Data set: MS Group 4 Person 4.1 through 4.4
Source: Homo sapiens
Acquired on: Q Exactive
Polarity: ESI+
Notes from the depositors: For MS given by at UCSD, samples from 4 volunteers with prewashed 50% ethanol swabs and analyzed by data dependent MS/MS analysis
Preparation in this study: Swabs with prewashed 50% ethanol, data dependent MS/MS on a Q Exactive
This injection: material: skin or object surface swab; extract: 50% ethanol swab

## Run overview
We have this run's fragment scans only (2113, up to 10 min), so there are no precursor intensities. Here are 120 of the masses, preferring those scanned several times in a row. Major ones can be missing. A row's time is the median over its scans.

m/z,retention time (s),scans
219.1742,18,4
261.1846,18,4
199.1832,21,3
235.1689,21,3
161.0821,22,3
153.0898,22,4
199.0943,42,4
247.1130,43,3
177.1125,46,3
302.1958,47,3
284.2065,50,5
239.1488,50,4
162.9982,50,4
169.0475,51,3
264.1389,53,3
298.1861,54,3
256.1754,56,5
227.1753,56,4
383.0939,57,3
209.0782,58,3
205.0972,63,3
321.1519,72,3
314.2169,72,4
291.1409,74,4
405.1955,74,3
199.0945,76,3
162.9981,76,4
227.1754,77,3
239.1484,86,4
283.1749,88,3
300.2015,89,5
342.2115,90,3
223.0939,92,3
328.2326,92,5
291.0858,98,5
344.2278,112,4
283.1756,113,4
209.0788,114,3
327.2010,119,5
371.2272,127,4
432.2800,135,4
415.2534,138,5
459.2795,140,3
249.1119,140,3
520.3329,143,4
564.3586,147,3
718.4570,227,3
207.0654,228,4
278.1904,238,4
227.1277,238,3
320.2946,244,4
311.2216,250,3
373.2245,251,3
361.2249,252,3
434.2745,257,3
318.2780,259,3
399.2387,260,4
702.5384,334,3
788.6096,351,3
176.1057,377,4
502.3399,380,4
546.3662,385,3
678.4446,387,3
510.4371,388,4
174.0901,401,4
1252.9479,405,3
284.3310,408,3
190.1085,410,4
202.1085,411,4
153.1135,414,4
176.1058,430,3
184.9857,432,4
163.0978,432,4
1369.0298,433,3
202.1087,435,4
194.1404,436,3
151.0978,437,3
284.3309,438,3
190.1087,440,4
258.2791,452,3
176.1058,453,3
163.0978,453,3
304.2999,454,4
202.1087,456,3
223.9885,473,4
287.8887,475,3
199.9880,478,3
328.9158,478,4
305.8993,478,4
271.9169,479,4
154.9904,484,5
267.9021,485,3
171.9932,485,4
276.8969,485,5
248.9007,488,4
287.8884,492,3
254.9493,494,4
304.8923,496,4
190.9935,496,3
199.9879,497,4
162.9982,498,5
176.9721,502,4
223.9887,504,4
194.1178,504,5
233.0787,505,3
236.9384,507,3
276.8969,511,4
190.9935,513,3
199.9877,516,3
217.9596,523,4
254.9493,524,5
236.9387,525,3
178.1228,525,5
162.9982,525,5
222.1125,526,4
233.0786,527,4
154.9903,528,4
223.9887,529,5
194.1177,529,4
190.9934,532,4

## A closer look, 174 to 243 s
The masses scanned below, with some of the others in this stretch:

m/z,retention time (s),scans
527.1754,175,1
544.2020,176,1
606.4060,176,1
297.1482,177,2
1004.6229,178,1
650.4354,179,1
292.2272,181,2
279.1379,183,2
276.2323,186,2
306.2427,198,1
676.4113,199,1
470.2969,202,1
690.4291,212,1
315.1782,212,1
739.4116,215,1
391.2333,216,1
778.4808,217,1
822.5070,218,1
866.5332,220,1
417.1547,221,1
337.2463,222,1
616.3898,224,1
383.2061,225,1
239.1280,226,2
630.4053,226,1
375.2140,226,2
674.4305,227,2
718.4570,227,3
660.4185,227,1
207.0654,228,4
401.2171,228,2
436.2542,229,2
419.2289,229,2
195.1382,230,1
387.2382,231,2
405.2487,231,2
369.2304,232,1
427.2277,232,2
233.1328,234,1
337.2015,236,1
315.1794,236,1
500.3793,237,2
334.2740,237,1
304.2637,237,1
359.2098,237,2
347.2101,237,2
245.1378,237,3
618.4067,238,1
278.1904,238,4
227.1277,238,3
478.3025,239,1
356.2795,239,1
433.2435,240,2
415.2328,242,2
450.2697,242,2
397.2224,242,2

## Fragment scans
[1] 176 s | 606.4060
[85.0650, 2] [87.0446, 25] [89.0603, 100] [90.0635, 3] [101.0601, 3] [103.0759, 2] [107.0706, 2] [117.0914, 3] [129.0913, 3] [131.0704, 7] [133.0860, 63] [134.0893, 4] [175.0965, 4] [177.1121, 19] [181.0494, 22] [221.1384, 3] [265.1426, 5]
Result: Likely formula C27H56O13 ([M+NH4]+, ion C27H60NO13+). Estimated probability 0.97.
Peak assignments: 265.1426 C15H21O4+ | 181.0494 C9H9O4+ | 175.0965 C8H15O4+ | 131.0704 C6H11O3+ | 89.0603 C4H9O2+ | 87.0446 C4H7O2+

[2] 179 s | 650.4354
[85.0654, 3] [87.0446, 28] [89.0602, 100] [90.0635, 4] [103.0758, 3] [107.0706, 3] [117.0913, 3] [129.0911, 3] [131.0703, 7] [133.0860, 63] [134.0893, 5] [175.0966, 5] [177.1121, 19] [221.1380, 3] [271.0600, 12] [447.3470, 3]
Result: Likely formula C29H60O14 ([M+NH4]+, ion C29H64NO14+). Estimated probability 0.91.
Peak assignments: 175.0966 C8H15O4+ | 131.0703 C6H11O3+ | 89.0602 C4H9O2+ | 87.0446 C4H7O2+

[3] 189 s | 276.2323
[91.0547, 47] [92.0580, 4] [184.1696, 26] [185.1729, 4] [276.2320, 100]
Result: Likely formula C18H30NO ([M]+, ion C18H30NO+). Estimated probability 0.95.
Candidates for C18H30NO [M]+, with the chance of each: CC(=O)CCCCCCC[N+](C)(C)Cc1ccccc1 (in silico), p=0.21 | none of these, p=0.79
Peak assignments: 276.2320 precursor | 184.1696 C11H22NO+ (loss of C7H8) | 91.0547 C7H7+

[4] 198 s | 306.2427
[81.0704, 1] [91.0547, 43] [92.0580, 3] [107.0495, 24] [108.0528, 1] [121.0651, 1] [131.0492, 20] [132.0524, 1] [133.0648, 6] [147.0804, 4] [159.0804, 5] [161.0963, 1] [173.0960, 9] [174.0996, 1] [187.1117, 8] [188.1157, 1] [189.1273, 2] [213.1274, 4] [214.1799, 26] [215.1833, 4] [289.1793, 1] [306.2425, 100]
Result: Likely formula C19H32NO2 ([M]+, ion C19H32NO2+). Estimated probability 0.93.
Candidates for C19H32NO2 [M]+, with the chance of each: C[N+](C)(CCCCCCCCCC(=O)O)Cc1ccccc1 (in silico), p=0.14 | none of these, p=0.86
Peak assignments: 306.2425 precursor | 214.1799 C12H24NO2+ (loss of C7H8) | 159.0804 C11H11O+ | 147.0804 C10H11O+ | 133.0648 C9H9O+ | 131.0492 C9H7O+ | 107.0495 C7H7O+ | 91.0547 C7H7+

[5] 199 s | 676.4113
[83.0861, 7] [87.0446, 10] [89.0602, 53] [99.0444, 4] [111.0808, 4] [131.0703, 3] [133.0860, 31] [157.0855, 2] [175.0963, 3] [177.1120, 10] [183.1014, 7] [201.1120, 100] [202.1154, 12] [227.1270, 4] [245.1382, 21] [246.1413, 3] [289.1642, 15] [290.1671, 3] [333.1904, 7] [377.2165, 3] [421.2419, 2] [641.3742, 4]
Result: Likely formula C30H58O15 ([M+NH4]+, ion C30H62NO15+). Estimated probability 0.92.
Candidates for C30H58O15 [M+NH4]+, with the chance of each: O=C(O)CCCCCCC(=O)OCCOCCOCCOCCOCCOCCOCCOCCOCCOCCOCCO (in silico), p=0.07 | O=C(CCCCCCC(=O)OCCOCCOCCOCCOCCOCCO)OCCOCCOCCOCCOCCO (in silico), p=0.04 | none of these, p=0.89
Peak assignments: 333.1904 C16H29O7+ | 289.1642 C14H25O6+ | 245.1382 C12H21O5+ | 201.1120 C10H17O4+ | 183.1014 C10H15O3+ | 89.0602 C4H9O2+ | 87.0446 C4H7O2+ | 83.0861 C6H11+

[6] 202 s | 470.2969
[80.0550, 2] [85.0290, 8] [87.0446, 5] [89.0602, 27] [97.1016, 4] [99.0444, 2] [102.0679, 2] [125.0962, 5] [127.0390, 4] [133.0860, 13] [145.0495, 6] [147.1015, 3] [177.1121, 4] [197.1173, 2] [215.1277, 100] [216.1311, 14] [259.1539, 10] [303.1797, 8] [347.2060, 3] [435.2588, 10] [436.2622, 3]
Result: Likely formula C21H40O10 ([M+NH4]+, ion C21H44NO10+). Estimated probability 0.94.
Candidates for C21H40O10 [M+NH4]+, with the chance of each: O=C(O)CCCCCCCC(=O)OCCOCCOCCOCCOCCOCCO (in silico), p=0.19 | none of these, p=0.81
Peak assignments: 435.2588 C21H39O9+ (loss of H2O + NH3) | 215.1277 C11H19O4+ | 145.0495 C6H9O4+ | 125.0962 C8H13O+ | 89.0602 C4H9O2+ | 87.0446 C4H7O2+ | 85.0290 C4H5O2+

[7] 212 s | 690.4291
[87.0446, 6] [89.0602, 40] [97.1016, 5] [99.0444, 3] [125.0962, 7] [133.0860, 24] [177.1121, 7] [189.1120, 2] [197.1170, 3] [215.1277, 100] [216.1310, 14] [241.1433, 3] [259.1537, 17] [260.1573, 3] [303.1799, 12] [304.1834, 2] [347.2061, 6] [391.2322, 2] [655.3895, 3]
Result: Likely formula C31H60O15 ([M+NH4]+, ion C31H64NO15+). Estimated probability 0.96.
Candidates for C31H60O15 [M+NH4]+, with the chance of each: O=C(O)CCCCCCCC(=O)OCCOCCOCCOCCOCCOCCOCCOCCOCCOCCOCCO (in silico), p=0.20 | none of these, p=0.80
Peak assignments: 347.2061 C17H31O7+ | 303.1799 C15H27O6+ | 259.1537 C13H23O5+ | 215.1277 C11H19O4+ | 125.0962 C8H13O+ | 97.1016 C7H13+ | 89.0602 C4H9O2+ | 87.0446 C4H7O2+

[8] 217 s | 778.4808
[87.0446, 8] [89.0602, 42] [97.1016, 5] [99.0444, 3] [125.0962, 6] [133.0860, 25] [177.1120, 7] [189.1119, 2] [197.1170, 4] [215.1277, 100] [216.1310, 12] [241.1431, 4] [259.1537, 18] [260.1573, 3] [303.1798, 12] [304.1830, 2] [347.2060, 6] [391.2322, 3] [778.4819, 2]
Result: Likely formula C35H68O17 ([M+NH4]+, ion C35H72NO17+). Estimated probability 0.98.
Candidates for C35H68O17 [M+NH4]+, with the chance of each: O=C(O)CCCCCCCC(=O)OCCOCCOCCOCCOCCOCCOCCOCCOCCOCCOCCOCCOCCO (in silico), p=0.22 | none of these, p=0.78
Peak assignments: 778.4819 precursor | 347.2060 C17H31O7+ | 303.1798 C15H27O6+ | 259.1537 C13H23O5+ | 241.1431 C13H21O4+ | 215.1277 C11H19O4+ | 125.0962 C8H13O+ | 97.1016 C7H13+ | 89.0602 C4H9O2+ | 87.0446 C4H7O2+

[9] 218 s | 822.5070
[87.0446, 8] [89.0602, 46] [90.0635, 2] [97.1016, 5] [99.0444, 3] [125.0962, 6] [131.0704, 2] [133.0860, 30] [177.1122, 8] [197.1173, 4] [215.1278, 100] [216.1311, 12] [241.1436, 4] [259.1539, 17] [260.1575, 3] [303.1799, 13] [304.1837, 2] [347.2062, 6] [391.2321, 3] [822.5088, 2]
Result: Likely formula C37H72O18 ([M+NH4]+, ion C37H76NO18+). Estimated probability 0.94.
Candidates for C37H72O18 [M+NH4]+, with the chance of each: O=C(O)CCCCCCCC(=O)OCCOCCOCCOCCOCCOCCOCCOCCOCCOCCOCCOCCOCCOCCO (in silico), p=0.17 | none of these, p=0.83
Peak assignments: 822.5088 precursor | 347.2062 C17H31O7+ | 303.1799 C15H27O6+ | 259.1539 C13H23O5+ | 215.1278 C11H19O4+ | 125.0962 C8H13O+ | 97.1016 C7H13+ | 89.0602 C4H9O2+ | 87.0446 C4H7O2+

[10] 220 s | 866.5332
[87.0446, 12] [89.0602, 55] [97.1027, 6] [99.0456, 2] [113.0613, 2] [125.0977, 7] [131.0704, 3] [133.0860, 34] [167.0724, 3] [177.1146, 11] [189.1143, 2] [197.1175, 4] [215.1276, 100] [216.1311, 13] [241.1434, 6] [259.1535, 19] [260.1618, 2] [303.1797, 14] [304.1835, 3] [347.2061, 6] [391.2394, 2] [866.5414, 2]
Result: Likely formula C39H76O19 ([M+NH4]+, ion C39H80NO19+). Estimated probability 0.94.
Candidates for C39H76O19 [M+NH4]+, with the chance of each: O=C(O)CCCCCCCC(=O)OCCOCCOCCOCCOCCOCCOCCOCCOCCOCCOCCOCCOCCOCCOCCO (in silico), p=0.20 | none of these, p=0.80
Peak assignments: 866.5414 precursor | 347.2061 C17H31O7+ | 303.1797 C15H27O6+ | 259.1535 C13H23O5+ | 241.1434 C13H21O4+ | 215.1276 C11H19O4+ | 197.1175 C11H17O3+ | 89.0602 C4H9O2+ | 87.0446 C4H7O2+

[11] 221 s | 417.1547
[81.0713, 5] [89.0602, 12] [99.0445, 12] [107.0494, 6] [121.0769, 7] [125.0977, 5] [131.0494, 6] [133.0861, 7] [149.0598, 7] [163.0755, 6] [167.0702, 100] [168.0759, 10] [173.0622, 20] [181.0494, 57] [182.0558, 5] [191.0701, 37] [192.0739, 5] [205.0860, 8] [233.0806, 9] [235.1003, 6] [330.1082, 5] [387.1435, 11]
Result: Ion formula C22H25O8+; adduct and structure open. Estimated probability 1.00. Class: Furanoid lignans.
Peak assignments: 387.1435 C21H23O7+ (loss of CH2O) | 233.0806 C13H13O4+ | 205.0860 C12H13O3+ | 191.0701 C11H11O3+ | 181.0494 C9H9O4+ | 167.0702 C9H11O3+ | 163.0755 C10H11O2+ | 149.0598 C9H9O2+ | 131.0494 C9H7O+ | 107.0494 C7H7O+ | 99.0445 C5H7O2+ | 89.0602 C4H9O2+

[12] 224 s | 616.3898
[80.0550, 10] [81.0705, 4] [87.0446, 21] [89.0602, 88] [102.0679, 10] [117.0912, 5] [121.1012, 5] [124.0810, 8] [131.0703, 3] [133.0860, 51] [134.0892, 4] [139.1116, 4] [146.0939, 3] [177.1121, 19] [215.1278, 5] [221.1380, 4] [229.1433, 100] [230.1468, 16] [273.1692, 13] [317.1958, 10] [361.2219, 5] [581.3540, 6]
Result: Best ion formula, uncertain: C28H58NO13+. Estimated probability 0.73.
Peak assignments: 581.3540 C28H53O12+ (loss of H2O + NH3) | 317.1958 C16H29O6+ | 273.1692 C14H25O5+ | 229.1433 C12H21O4+ | 221.1380 C10H21O5+ | 215.1278 C11H19O4+ | 121.1012 C9H13+ | 117.0912 C6H13O2+ | 89.0602 C4H9O2+ | 87.0446 C4H7O2+

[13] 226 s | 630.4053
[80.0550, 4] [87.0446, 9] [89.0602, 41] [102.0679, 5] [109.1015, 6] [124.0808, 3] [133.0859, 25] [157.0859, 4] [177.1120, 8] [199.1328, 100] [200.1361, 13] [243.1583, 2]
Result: Best ion formula, uncertain: C29H60NO13+. Estimated probability 0.54.
Peak assignments: 199.1328 C11H19O3+ | 109.1015 C8H13+ | 89.0602 C4H9O2+ | 87.0446 C4H7O2+

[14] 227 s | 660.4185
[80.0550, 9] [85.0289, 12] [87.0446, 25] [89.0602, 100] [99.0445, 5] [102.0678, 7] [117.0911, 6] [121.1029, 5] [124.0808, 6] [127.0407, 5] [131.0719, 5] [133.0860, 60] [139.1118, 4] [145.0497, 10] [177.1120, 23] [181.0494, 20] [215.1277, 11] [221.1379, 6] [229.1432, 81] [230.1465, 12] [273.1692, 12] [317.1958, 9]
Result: Likely formula C30H58O14 ([M+NH4]+, ion C30H62NO14+). Estimated probability 0.91.
Candidates for C30H58O14 [M+NH4]+, with the chance of each: O=C(CCCCCCCCC(=O)OCCOCCOCCOCCOCCO)OCCOCCOCCOCCOCCO (in silico), p=0.11 | O=C(O)CCCCCCCCC(=O)OCCOCCOCCOCCOCCOCCOCCOCCOCCOCCO (in silico), p=0.05 | none of these, p=0.84
Peak assignments: 317.1958 C16H29O6+ | 273.1692 C14H25O5+ | 229.1432 C12H21O4+ | 221.1379 C10H21O5+ | 215.1277 C11H19O4+ | 181.0494 C9H9O4+ | 145.0497 C6H9O4+ | 139.1118 C9H15O+ | 117.0911 C6H13O2+ | 99.0445 C5H7O2+ | 89.0602 C4H9O2+ | 87.0446 C4H7O2+ | 85.0289 C4H5O2+

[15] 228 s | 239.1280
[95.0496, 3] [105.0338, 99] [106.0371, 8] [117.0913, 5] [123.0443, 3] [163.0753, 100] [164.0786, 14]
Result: Likely formula C13H18O4 ([M+H]+, ion C13H19O4+). Estimated probability 0.97.
Peak assignments: 163.0753 C10H11O2+ (loss of C3H8O2) | 117.0913 C6H13O2+ | 105.0338 C7H5O+

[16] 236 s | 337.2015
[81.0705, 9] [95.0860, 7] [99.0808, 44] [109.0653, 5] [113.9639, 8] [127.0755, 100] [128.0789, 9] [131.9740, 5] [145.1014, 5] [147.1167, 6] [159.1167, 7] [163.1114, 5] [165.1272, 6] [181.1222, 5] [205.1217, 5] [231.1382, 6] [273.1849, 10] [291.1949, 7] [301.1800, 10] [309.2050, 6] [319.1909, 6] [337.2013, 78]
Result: Likely formula C19H28O5 ([M+H]+, ion C19H29O5+). Estimated probability 0.75.
Peak assignments: 337.2013 precursor | 319.1909 C19H27O4+ (loss of H2O) | 301.1800 C19H25O3+ (loss of 2 H2O) | 291.1949 C18H27O3+ (loss of CH2O2) | 273.1849 C18H25O2+ (loss of CH2O2 + H2O) | 231.1382 C15H19O2+ | 205.1217 C13H17O2+ | 181.1222 C11H17O2+ | 165.1272 C11H17O+ | 163.1114 C11H15O+ | 159.1167 C12H15+ | 147.1167 C11H15+ | 145.1014 C11H13+ | 127.0755 C7H11O2+ | 109.0653 C7H9O+ | 99.0808 C6H11O+ | 95.0860 C7H11+ | 81.0705 C6H9+

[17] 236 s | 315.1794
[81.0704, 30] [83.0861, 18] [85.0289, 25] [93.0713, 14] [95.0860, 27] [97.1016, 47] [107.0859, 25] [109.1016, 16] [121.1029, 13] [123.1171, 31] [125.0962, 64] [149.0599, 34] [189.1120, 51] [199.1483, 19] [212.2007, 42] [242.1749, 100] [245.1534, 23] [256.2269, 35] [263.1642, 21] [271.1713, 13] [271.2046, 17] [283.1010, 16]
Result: Likely formula C16H26O6 ([M+H]+, ion C16H27O6+). Estimated probability 0.72.
Peak assignments: 199.1483 C15H19+ | 189.1120 C9H17O4+ | 149.0599 C9H9O2+ | 125.0962 C8H13O+ | 123.1171 C9H15+ | 109.1016 C8H13+ | 107.0859 C8H11+ | 97.1016 C7H13+ | 95.0860 C7H11+ | 85.0289 C4H5O2+ | 83.0861 C6H11+ | 81.0704 C6H9+

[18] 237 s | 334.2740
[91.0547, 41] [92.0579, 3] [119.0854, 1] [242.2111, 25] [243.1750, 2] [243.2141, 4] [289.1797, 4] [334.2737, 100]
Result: Likely formula C21H36NO2 ([M]+, ion C21H36NO2+). Estimated probability 0.93.
Candidates for C21H36NO2 [M]+, with the chance of each: C[N+](C)(CCCCCCCCCCCC(=O)O)Cc1ccccc1 (in silico), p=0.15 | benzyl-(2-decoxy-2-oxoethyl)-dimethylazanium, CCCCCCCCCCOC(=O)C[N+](C)(C)Cc1ccccc1, p=0.05 | none of these, p=0.80
Peak assignments: 334.2737 precursor | 242.2111 C14H28NO2+ (loss of C7H8) | 91.0547 C7H7+

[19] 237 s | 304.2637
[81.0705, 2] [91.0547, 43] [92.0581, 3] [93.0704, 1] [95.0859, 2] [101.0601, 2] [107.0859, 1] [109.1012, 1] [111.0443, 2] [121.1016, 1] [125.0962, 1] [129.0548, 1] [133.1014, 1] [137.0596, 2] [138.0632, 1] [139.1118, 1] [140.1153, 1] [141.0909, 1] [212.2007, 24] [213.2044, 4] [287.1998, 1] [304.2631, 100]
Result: Likely formula C20H34NO ([M]+, ion C20H34NO+). Estimated probability 0.89. Class: Benzene and substituted derivatives.
Candidates for C20H34NO [M]+, with the chance of each: CC(=O)CCCCCCCCC[N+](C)(C)Cc1ccccc1 (in silico), p=0.22 | none of these, p=0.78
Peak assignments: 304.2631 precursor | 212.2007 C13H26NO+ (loss of C7H8) | 95.0859 C7H11+ | 91.0547 C7H7+

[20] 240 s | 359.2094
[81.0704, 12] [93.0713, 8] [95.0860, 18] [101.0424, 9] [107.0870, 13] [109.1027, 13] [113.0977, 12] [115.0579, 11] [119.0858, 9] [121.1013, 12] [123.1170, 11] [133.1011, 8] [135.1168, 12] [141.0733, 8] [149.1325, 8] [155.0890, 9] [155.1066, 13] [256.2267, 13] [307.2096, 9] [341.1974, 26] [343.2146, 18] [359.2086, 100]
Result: Low-mass fragments fit 149.1325 C11H17+, 135.1168 C10H15+, 123.1170 C9H15+, 121.1013 C9H13+, 119.0858 C9H11+, 95.0860 C7H11+, 81.0704 C6H9+. No confident formula. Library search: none.

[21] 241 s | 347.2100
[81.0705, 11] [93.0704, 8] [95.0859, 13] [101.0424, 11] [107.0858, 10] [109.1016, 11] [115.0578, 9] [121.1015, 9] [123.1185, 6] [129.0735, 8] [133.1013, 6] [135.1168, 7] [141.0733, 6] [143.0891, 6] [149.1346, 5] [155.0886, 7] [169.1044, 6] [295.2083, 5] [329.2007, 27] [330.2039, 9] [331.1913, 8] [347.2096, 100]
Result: Precursor loses H2O to 329.2007. Low-mass fragments fit 135.1168 C10H15+, 121.1015 C9H13+, 109.1016 C8H13+, 107.0858 C8H11+, 95.0859 C7H11+, 93.0704 C7H9+, 81.0705 C6H9+. Formula candidates: C15H31N4O3S+, score 0.49. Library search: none.

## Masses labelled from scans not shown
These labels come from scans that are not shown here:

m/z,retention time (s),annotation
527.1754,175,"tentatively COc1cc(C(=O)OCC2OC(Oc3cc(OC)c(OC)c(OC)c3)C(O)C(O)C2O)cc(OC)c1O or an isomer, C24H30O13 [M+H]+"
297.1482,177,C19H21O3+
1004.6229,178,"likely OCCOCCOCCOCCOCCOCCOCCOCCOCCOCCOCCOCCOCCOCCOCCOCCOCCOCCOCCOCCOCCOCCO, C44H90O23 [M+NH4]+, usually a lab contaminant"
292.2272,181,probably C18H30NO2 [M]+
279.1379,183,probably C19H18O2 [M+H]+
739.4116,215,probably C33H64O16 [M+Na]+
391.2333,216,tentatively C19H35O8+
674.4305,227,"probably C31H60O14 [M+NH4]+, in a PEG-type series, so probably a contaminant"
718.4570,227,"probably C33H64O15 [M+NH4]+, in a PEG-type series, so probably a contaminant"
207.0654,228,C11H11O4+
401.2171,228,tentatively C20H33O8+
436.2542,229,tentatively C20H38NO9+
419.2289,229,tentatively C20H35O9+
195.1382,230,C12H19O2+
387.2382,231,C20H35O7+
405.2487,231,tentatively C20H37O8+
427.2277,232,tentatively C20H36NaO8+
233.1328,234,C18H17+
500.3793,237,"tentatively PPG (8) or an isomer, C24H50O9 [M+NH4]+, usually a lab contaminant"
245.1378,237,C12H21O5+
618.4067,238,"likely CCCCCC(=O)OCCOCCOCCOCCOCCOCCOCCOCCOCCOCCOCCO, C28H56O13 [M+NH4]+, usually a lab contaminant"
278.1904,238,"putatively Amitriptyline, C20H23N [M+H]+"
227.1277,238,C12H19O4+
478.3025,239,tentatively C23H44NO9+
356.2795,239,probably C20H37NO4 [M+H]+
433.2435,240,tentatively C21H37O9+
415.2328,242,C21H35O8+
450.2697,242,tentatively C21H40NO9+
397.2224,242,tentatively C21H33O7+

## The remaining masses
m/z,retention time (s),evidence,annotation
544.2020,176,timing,probably [M+NH4]+ of the molecule that gives 527.1754 (C24H30O13)
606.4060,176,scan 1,probably C27H56O13 [M+NH4]+
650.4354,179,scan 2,probably C29H60O14 [M+NH4]+
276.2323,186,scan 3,probably C18H30NO [M]+
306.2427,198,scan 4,probably C19H32NO2 [M]+
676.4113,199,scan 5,probably C30H58O15 [M+NH4]+
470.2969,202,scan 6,probably C21H40O10 [M+NH4]+
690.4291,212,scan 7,"probably C31H60O15 [M+NH4]+, in a PEG-type series, so probably a contaminant"
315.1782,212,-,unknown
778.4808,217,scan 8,"probably C35H68O17 [M+NH4]+, in a PEG-type series, so probably a contaminant"
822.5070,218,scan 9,"probably C37H72O18 [M+NH4]+, in a PEG-type series, so probably a contaminant"
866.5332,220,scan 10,"probably C39H76O19 [M+NH4]+, in a PEG-type series, so probably a contaminant"
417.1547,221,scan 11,C22H25O8+
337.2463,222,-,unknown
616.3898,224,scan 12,tentatively C28H58NO13+
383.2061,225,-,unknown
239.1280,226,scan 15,probably C13H18O4 [M+H]+
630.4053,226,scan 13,"tentatively C29H60NO13+, in a PEG-type series, so probably a contaminant"
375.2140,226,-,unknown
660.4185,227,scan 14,probably C30H58O14 [M+NH4]+
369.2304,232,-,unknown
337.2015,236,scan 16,probably C19H28O5 [M+H]+
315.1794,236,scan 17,probably C16H26O6 [M+H]+
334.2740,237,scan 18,probably C21H36NO2 [M]+
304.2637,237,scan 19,probably C20H34NO [M]+
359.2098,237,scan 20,unknown
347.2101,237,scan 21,unknown

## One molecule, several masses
- At 175 s, 2 masses probably come from one molecule, tentatively COc1cc(C(=O)OCC2OC(Oc3cc(OC)c(OC)c(OC)c3)C(O)C(O)C2O)cc(OC)c1O or an isomer (C24H30O13): 527.1754 [M+H]+ and 544.2020 [M+NH4]+.